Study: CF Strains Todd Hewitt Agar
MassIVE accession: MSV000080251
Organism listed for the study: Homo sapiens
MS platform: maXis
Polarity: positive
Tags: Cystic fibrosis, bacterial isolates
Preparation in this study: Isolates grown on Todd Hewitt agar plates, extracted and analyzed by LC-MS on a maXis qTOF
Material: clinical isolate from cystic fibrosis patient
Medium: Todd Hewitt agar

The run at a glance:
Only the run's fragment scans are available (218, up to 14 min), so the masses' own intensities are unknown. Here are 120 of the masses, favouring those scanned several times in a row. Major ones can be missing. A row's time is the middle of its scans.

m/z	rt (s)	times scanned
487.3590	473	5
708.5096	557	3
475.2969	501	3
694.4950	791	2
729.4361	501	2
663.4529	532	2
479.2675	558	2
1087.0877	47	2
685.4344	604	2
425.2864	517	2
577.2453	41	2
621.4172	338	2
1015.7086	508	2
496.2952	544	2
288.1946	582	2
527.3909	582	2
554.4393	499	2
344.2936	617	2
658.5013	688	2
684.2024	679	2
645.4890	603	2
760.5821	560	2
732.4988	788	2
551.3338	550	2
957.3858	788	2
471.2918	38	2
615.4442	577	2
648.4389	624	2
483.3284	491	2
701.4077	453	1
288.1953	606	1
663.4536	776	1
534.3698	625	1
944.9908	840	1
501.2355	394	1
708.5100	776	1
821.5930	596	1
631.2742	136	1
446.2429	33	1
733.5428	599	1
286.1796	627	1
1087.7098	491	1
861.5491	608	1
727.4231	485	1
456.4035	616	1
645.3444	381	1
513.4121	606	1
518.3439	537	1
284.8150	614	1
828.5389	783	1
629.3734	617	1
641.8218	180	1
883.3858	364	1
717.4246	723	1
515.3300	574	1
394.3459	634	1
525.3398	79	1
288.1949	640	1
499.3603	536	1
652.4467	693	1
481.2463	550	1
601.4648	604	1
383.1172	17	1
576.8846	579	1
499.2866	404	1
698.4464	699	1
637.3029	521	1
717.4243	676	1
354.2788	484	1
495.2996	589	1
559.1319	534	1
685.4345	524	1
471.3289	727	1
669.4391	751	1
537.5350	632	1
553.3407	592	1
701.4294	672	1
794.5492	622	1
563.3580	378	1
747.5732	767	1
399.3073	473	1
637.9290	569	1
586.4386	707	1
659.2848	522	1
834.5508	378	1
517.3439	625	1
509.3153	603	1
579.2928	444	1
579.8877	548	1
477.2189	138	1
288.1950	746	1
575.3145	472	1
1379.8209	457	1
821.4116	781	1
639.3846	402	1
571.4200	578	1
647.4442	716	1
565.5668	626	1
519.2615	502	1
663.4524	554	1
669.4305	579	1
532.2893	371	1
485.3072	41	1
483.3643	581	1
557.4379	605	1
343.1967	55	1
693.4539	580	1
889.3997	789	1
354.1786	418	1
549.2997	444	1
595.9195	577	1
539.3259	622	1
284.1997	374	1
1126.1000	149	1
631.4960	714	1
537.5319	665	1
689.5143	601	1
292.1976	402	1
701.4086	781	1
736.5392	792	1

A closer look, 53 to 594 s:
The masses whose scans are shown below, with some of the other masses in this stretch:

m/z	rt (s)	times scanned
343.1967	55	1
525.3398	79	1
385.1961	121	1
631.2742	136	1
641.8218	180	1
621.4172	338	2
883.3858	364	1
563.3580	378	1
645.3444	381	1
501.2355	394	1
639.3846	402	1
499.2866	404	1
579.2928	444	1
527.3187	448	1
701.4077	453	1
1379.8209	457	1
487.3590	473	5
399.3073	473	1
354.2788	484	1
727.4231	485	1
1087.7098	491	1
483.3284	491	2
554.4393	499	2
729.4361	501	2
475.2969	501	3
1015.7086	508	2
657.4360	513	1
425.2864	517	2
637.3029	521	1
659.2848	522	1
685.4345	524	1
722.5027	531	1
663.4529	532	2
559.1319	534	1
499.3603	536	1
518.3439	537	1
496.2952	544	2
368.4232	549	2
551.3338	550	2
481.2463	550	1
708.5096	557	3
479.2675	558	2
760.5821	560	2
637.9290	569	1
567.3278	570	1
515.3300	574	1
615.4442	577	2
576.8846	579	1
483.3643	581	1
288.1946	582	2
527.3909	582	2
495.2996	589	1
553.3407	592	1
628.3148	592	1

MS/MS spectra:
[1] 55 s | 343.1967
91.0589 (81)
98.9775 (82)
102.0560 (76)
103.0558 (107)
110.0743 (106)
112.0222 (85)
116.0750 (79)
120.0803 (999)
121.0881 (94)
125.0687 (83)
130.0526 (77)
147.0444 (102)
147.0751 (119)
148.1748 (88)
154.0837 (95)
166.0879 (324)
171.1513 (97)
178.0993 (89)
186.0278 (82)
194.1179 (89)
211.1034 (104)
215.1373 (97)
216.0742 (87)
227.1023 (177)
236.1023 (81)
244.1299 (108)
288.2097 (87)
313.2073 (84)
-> Small ions: 147.0751 C5H11N2O3+, 120.0803 C8H10N+, 102.0560 C4H8NO2+. Commonly read as 120.0803 (phenylalanine immonium), though other structures fit.

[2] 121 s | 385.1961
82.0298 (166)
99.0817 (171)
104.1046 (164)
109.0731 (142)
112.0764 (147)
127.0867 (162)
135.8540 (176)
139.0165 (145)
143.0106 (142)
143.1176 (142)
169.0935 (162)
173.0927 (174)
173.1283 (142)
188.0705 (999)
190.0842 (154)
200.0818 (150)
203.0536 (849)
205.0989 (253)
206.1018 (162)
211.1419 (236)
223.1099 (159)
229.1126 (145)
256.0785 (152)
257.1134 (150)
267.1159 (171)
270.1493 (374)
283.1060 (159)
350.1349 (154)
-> Candidate ion formulas, none certain: C18H29N2O7+, score 0.15. Small ions: 112.0764 C6H10NO+, 82.0298 C4H4NO+.

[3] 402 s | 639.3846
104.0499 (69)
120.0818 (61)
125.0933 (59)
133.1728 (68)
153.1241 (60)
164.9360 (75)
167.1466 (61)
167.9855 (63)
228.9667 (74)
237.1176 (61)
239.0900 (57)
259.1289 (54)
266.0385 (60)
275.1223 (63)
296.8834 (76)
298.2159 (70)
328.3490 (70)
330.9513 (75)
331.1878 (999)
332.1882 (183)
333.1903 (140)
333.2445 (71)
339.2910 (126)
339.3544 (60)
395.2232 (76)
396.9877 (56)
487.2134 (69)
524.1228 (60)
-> Tentative composition C36H56NaO8+. Confidence 0.85.
Peaks: m/z 395.2232 C25H31O4+; m/z 339.2910 C21H39O3+; m/z 275.1223 C14H20NaO4+; m/z 259.1289 C14H20NaO3+; m/z 153.1241 C8H18NaO+; m/z 125.0933 C6H14NaO+

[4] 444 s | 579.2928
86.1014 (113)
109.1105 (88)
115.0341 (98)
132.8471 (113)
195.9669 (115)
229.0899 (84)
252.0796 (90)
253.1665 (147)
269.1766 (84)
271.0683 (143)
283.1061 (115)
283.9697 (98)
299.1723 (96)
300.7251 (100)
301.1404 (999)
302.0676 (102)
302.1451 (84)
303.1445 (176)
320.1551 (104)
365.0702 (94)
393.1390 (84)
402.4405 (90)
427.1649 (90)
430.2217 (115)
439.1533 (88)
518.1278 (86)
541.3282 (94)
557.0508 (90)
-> Tentative composition C32H44NaO8+. Confidence 0.61.
Peaks: m/z 303.1445 C14H23O7+; m/z 283.1061 C19H16NaO+; m/z 229.0899 C7H17O8+

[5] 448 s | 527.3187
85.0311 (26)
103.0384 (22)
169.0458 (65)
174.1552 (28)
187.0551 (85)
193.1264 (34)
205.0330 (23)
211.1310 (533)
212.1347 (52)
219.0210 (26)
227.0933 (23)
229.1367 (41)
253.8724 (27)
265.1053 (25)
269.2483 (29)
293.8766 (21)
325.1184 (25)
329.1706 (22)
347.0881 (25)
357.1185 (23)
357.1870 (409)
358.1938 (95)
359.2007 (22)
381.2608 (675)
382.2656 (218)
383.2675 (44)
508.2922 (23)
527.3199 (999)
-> Likely Rha-C10-C10, CCCCCCCC(CC(=O)O)OC(=O)CC(CCCCCCC)OC1OC(C)C(O)C(O)C1O or a close isomer (C26H48O9, [M+Na]+). Confidence 0.79. Likely class: Fatty Acyls.
Peaks: m/z 527.3199 C26H48NaO9+ precursor; m/z 381.2608 C20H38NaO5+; m/z 269.2483 C17H33O2+; m/z 169.0458 C6H10NaO4+

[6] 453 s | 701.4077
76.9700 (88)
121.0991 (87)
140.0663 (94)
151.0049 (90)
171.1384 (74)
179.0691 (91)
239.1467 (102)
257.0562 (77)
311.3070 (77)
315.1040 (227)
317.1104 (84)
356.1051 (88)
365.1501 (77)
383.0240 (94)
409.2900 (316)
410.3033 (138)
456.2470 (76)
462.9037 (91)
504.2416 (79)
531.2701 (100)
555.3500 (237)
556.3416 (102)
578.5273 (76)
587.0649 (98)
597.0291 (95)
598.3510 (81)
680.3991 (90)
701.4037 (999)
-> The ion is C34H62NaO13+. This scan alone may not settle the call.

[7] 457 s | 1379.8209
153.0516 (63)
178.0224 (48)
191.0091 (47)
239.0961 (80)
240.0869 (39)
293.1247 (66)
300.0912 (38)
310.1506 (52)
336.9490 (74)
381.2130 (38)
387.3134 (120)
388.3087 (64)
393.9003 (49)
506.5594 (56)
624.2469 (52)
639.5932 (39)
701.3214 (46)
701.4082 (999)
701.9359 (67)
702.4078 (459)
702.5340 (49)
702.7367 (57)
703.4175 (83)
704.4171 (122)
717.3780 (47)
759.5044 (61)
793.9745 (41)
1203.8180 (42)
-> Tentative composition C68H124NaO26+. Another ion of the same compound would help confirm this. Much of the strong signal is not assigned to this ion.

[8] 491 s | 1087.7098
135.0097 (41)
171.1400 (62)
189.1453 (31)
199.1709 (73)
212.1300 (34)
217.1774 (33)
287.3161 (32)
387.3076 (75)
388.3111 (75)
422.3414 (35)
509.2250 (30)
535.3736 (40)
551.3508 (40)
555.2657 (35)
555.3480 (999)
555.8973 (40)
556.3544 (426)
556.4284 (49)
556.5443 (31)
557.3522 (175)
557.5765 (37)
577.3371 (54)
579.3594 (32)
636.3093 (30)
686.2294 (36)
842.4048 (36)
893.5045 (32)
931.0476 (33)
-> Tentative composition C56H104NaO18+. Another ion of the same compound would help confirm this. Much of the strong signal is not assigned to this ion.

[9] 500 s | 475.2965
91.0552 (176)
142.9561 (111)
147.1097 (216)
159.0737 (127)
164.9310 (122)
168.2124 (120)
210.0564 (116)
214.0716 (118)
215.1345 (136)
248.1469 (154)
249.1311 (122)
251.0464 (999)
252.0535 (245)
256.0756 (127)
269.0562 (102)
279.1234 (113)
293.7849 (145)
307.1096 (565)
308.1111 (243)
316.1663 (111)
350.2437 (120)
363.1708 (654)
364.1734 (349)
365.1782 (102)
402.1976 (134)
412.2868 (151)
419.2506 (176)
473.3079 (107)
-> Tentative composition C28H44O4P+.

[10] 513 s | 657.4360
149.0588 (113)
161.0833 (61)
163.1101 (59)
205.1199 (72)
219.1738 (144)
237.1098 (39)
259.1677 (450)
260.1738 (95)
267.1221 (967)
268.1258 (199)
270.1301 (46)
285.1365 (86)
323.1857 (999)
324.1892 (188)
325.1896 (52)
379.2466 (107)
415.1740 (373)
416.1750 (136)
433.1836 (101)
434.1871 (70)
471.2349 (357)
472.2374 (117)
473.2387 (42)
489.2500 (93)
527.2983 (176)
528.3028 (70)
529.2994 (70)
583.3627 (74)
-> Tentatively CC(C)(C)c1cc(CCC(=O)OCC(CO)(CO)COC(=O)CCc2cc(C(C)(C)C)c(O)c(C(C)(C)C)c2)cc(C(C)(C)C)c1O (C39H60O8, [M+H]+). Confidence 0.62.
Peaks: m/z 583.3627 C35H51O7+ (loss of C4H10O); m/z 527.2983 C31H43O7+; m/z 489.2500 C27H37O8+; m/z 471.2349 C27H35O7+; m/z 433.1836 C23H29O8+; m/z 415.1740 C23H27O7+; m/z 379.2466 C22H35O5+; m/z 323.1857 C18H27O5+; m/z 267.1221 C14H19O5+; m/z 259.1677 C17H23O2+; m/z 219.1738 C15H23O+; m/z 205.1199 C13H17O2+; m/z 163.1101 C11H15O+; m/z 149.0588 C9H9O2+
Ranked candidates for C39H60O8 [M+H]+: CC(C)(C)c1cc(CCC(=O)OCC(CO)(CO)COC(=O)CCc2cc(C(C)(C)C)c(O)c(C(C)(C)C)c2)cc(C(C)(C)C)c1O 0.62; CC(C)(C)c1cc(CCC(=O)OCC(C)(COC(=O)CCc2cc(C(C)(C)C)c(O)c(C(C)(C)C)c2)C(O)O)cc(C(C)(C)C)c1O 0.07; not listed 0.31

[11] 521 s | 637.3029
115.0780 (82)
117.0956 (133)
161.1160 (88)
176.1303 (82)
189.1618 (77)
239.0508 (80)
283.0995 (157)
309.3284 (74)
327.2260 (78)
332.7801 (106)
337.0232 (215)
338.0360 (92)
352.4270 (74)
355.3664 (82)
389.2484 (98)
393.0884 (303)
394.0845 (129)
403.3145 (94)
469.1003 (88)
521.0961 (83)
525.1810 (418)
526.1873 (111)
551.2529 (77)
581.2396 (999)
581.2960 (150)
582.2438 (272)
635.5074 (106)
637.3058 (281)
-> Tentative composition C23H46N6NaO13+. Confidence 0.68.
Peaks: m/z 637.3058 C23H46N6NaO13+ precursor; m/z 581.2960 C22H46N4NaO12+ (loss of CN2O); m/z 581.2396 C19H38N6NaO13+ (loss of C4H8); m/z 393.0884 C10H18N4NaO11+; m/z 161.1160 C8H17O3+

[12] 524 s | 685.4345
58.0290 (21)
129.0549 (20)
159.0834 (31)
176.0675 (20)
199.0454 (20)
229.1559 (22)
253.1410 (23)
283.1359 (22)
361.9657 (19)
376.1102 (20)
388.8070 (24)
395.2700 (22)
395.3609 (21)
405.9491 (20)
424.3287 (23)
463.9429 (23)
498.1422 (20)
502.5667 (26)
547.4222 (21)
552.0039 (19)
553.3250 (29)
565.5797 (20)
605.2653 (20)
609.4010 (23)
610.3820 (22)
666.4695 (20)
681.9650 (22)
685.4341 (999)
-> Tentative composition C42H63NaO4P+. Another ion of the same compound would help confirm this.

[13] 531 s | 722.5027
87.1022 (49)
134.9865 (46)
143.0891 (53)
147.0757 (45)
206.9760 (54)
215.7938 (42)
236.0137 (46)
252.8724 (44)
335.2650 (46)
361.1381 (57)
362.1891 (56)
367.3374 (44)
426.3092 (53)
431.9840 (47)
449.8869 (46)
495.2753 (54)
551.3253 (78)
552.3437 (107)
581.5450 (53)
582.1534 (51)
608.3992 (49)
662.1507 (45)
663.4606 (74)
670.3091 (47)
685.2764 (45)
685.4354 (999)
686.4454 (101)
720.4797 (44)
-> Tentative composition C39H74NNaO7P+. Another ion of the same compound would help confirm this. Much of the strong signal is not assigned to this ion.

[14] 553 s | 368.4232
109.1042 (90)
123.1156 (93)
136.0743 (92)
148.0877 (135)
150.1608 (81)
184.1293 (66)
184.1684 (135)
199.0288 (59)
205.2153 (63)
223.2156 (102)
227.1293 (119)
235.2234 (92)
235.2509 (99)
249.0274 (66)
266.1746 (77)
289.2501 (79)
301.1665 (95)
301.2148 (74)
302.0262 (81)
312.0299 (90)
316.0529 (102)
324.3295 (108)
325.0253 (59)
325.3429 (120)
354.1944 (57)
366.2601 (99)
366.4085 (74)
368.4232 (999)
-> Tentative composition C25H54N+. This scan alone may not settle the call.

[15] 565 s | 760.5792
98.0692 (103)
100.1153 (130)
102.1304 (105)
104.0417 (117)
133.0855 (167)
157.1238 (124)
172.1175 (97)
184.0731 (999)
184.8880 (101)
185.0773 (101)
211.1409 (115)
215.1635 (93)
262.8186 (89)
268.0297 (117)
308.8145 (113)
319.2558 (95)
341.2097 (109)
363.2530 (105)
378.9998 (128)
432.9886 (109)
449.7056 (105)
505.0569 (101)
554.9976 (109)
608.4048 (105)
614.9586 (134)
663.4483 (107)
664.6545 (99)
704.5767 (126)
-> Tentative composition C42H83NO8P+. This scan alone may not settle the call.

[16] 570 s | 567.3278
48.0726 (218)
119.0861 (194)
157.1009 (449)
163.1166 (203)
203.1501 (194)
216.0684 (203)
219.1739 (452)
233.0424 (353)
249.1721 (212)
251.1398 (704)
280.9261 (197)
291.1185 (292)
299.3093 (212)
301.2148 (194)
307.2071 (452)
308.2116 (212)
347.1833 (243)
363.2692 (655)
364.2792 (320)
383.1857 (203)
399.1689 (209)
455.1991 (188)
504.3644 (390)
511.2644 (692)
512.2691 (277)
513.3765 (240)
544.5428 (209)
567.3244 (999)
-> Mass differences fit C4H8 to 511.2644. Small ions: 157.1009 C12H13+, 119.0861 C9H11+.

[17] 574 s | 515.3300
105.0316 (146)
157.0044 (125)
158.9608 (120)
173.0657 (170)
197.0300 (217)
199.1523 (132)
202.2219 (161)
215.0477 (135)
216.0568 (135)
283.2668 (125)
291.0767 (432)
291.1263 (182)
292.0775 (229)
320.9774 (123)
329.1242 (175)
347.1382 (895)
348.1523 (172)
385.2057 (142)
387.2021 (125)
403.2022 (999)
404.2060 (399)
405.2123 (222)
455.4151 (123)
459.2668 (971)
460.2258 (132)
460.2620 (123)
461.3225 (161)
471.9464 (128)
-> Tentative composition C31H48O4P+. This scan alone may not settle the call.

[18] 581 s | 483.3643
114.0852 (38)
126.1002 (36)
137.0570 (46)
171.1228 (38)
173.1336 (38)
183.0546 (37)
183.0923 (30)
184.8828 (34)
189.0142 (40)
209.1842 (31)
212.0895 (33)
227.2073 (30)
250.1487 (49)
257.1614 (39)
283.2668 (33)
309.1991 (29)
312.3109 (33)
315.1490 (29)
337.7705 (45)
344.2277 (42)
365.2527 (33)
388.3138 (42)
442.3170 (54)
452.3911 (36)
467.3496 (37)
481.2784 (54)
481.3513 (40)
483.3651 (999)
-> Tentative composition C26H52NaO6+. Another ion of the same compound would help confirm this.

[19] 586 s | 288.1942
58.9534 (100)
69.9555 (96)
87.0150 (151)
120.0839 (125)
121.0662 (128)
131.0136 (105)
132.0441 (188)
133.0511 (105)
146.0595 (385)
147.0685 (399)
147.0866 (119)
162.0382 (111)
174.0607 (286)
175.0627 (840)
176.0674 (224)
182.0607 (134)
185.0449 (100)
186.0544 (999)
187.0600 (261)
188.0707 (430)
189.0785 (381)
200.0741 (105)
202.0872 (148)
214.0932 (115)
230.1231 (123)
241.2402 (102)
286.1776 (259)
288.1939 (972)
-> Tentative composition C18H26NO2+.

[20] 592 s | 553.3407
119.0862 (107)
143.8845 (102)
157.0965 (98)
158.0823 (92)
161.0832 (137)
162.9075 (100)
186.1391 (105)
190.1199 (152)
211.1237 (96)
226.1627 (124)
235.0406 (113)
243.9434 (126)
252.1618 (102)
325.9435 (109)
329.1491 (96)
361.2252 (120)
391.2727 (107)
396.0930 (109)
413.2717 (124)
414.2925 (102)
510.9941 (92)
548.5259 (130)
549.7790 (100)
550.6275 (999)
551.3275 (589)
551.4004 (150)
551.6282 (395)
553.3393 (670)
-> Small ions: 119.0862 C9H11+.

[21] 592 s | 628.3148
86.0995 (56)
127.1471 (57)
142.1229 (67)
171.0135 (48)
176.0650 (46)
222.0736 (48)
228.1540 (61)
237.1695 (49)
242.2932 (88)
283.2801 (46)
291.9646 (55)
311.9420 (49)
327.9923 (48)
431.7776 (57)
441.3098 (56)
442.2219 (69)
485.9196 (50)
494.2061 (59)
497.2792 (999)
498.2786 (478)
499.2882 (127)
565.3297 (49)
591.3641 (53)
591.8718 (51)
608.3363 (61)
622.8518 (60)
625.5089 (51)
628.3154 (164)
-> Small ions: 142.1229 C8H16NO+, 127.1471 C9H19+.

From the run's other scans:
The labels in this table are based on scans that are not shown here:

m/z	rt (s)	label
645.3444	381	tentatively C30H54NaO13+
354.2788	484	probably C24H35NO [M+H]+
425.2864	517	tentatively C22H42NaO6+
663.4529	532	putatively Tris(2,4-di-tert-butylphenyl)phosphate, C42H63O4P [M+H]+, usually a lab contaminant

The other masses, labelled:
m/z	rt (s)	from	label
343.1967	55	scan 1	no label
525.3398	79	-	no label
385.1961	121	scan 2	no label
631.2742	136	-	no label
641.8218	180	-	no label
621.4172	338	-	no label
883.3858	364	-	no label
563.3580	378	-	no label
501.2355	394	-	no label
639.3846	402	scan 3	tentatively C36H56NaO8+
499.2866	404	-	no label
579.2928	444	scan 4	tentatively C32H44NaO8+
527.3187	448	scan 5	likely Rha-C10-C10 or an isomer, C26H48O9 [M+Na]+
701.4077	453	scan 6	probably C34H62NaO13+
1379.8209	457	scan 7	tentatively C68H124NaO26+ (the spectrum may be mixed)
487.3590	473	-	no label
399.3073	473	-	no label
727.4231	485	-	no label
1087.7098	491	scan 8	tentatively C56H104NaO18+ (the spectrum may be mixed)
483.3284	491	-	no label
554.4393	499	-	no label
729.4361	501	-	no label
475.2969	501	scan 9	tentatively C28H44O4P+
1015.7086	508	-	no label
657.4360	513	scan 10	tentatively CC(C)(C)c1cc(CCC(=O)OCC(CO)(CO)COC(=O)CCc2cc(C(C)(C)C)c(O)c(C(C)(C)C)c2)cc(C(C)(C)C)c1O, C39H60O8 [M+H]+, usually a lab contaminant
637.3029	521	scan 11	tentatively C23H46N6NaO13+
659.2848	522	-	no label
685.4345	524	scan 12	tentatively C42H63NaO4P+
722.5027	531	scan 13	tentatively C39H74NNaO7P+ (the spectrum may be mixed)
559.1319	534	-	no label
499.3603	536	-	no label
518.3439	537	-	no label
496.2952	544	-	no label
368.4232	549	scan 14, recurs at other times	tentatively C25H54N+ (perhaps background, or a peak's tail)
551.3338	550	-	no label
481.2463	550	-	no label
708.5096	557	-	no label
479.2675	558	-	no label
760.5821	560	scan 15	tentatively C42H83NO8P+
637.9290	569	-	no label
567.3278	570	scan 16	no label
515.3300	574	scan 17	tentatively C31H48O4P+
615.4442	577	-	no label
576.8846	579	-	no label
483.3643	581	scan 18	tentatively C26H52NaO6+
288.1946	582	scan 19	tentatively C18H26NO2+
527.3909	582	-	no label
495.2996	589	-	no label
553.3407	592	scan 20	no label
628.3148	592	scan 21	no label